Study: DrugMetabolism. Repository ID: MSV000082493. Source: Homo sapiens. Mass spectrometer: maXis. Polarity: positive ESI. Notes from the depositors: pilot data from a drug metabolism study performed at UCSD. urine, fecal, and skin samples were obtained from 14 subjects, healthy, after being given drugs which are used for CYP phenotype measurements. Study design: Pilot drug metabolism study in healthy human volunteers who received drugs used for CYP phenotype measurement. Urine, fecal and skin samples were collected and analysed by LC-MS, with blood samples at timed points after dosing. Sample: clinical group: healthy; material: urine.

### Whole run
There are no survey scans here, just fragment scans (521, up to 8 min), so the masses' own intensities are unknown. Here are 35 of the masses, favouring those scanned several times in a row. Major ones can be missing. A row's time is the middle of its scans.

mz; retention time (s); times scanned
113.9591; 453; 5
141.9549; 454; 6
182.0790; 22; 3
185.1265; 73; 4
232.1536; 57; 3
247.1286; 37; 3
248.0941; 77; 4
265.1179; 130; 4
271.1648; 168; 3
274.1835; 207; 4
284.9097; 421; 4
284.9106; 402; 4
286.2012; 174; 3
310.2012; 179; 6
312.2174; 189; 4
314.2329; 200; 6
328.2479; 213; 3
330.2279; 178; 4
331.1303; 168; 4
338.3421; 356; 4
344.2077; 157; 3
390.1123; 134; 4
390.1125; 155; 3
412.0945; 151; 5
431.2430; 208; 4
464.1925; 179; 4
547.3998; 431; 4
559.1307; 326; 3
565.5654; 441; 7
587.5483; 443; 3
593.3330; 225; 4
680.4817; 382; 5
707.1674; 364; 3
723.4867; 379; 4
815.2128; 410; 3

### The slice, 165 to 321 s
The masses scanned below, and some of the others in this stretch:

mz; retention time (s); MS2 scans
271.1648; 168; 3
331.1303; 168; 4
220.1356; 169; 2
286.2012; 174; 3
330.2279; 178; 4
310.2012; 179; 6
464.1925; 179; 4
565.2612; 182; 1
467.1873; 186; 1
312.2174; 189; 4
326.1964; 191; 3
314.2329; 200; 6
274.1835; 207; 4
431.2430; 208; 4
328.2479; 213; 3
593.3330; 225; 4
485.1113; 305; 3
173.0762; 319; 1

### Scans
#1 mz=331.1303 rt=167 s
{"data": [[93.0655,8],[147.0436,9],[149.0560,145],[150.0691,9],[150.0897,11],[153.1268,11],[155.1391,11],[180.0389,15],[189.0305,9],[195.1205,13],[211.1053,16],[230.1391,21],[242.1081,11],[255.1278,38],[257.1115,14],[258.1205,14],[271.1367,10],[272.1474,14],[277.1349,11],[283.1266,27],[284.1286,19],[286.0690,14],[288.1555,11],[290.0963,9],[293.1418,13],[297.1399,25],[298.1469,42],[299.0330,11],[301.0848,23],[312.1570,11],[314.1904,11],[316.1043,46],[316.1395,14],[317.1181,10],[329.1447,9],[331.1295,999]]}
Losses from the precursor: H2S to 297.1399, CH4S to 283.1266.

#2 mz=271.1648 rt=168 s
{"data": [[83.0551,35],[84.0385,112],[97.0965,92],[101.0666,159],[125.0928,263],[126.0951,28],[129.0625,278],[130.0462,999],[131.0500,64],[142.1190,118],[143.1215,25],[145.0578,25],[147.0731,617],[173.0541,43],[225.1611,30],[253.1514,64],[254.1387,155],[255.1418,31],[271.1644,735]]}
Composition C13H23N2O4+; not identified further. This scan alone may not settle the call. Some main peaks are unassigned, so the spectrum may be mixed.

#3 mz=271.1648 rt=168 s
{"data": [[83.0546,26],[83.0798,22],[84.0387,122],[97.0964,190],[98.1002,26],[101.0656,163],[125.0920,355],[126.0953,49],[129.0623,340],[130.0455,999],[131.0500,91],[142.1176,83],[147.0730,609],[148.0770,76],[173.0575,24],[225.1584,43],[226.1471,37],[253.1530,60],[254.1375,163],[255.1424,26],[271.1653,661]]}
Composition C13H23N2O4+; not identified further. This scan alone may not settle the call. Some main peaks are unassigned, so the spectrum may be mixed.

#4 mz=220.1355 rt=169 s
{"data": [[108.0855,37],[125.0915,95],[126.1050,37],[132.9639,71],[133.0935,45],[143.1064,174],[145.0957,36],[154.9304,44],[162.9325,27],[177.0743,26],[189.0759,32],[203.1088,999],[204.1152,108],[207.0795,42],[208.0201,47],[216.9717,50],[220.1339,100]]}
Best ion formula, uncertain: C10H22NO2S+. This ion alone may not settle the call.
Fragment ions:
  220.1339 precursor
  203.1088 C10H19O2S+
  143.1064 C8H15O2+

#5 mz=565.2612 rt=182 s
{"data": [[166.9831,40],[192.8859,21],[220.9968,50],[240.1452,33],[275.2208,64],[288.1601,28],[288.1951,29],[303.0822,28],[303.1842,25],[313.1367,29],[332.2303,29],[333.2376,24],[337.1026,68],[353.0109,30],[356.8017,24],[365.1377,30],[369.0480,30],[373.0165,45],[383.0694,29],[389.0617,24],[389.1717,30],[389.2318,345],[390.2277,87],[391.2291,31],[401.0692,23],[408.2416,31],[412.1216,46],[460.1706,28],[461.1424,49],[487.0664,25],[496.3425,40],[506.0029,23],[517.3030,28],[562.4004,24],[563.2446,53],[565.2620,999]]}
Best ion formula, uncertain: C27H42NaO11+. This scan alone may not settle the call.
Fragment ions:
  565.2620 precursor
  365.1377 C13H26NaO10+
  353.0109 C12H10NaO11+
  313.1367 C17H22NaO4+
  275.2208 C15H31O4+

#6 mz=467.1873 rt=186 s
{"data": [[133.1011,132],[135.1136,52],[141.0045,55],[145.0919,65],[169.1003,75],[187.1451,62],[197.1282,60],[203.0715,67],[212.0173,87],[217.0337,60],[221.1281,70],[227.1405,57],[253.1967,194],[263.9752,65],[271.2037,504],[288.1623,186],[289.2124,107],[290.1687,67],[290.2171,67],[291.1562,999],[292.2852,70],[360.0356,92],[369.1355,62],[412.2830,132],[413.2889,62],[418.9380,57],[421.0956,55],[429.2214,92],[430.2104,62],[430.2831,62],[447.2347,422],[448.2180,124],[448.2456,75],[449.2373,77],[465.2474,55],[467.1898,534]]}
Losses from the precursor: C6H8O6 to 291.1562. Low-mass fragments fit 133.1011 C10H13+.

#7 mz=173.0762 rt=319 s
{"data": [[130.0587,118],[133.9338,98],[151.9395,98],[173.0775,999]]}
Reads as inorganic or metal-containing ion. This scan alone may not settle the call.

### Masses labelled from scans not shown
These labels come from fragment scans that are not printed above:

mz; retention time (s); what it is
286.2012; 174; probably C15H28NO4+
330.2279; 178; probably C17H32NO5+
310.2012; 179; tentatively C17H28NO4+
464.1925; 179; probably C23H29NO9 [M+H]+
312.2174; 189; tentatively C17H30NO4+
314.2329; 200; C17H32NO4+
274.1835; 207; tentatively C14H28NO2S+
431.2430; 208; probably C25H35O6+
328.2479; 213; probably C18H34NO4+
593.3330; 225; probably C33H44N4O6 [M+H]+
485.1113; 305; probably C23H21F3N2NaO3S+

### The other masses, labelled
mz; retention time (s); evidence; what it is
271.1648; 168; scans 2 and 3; probably C13H23N2O4+ (the spectrum may be mixed)
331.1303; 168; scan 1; unknown
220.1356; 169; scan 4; tentatively C10H22NO2S+
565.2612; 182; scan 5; tentatively C27H42NaO11+
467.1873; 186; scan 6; unknown
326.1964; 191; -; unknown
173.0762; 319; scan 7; probably an inorganic or metal-containing ion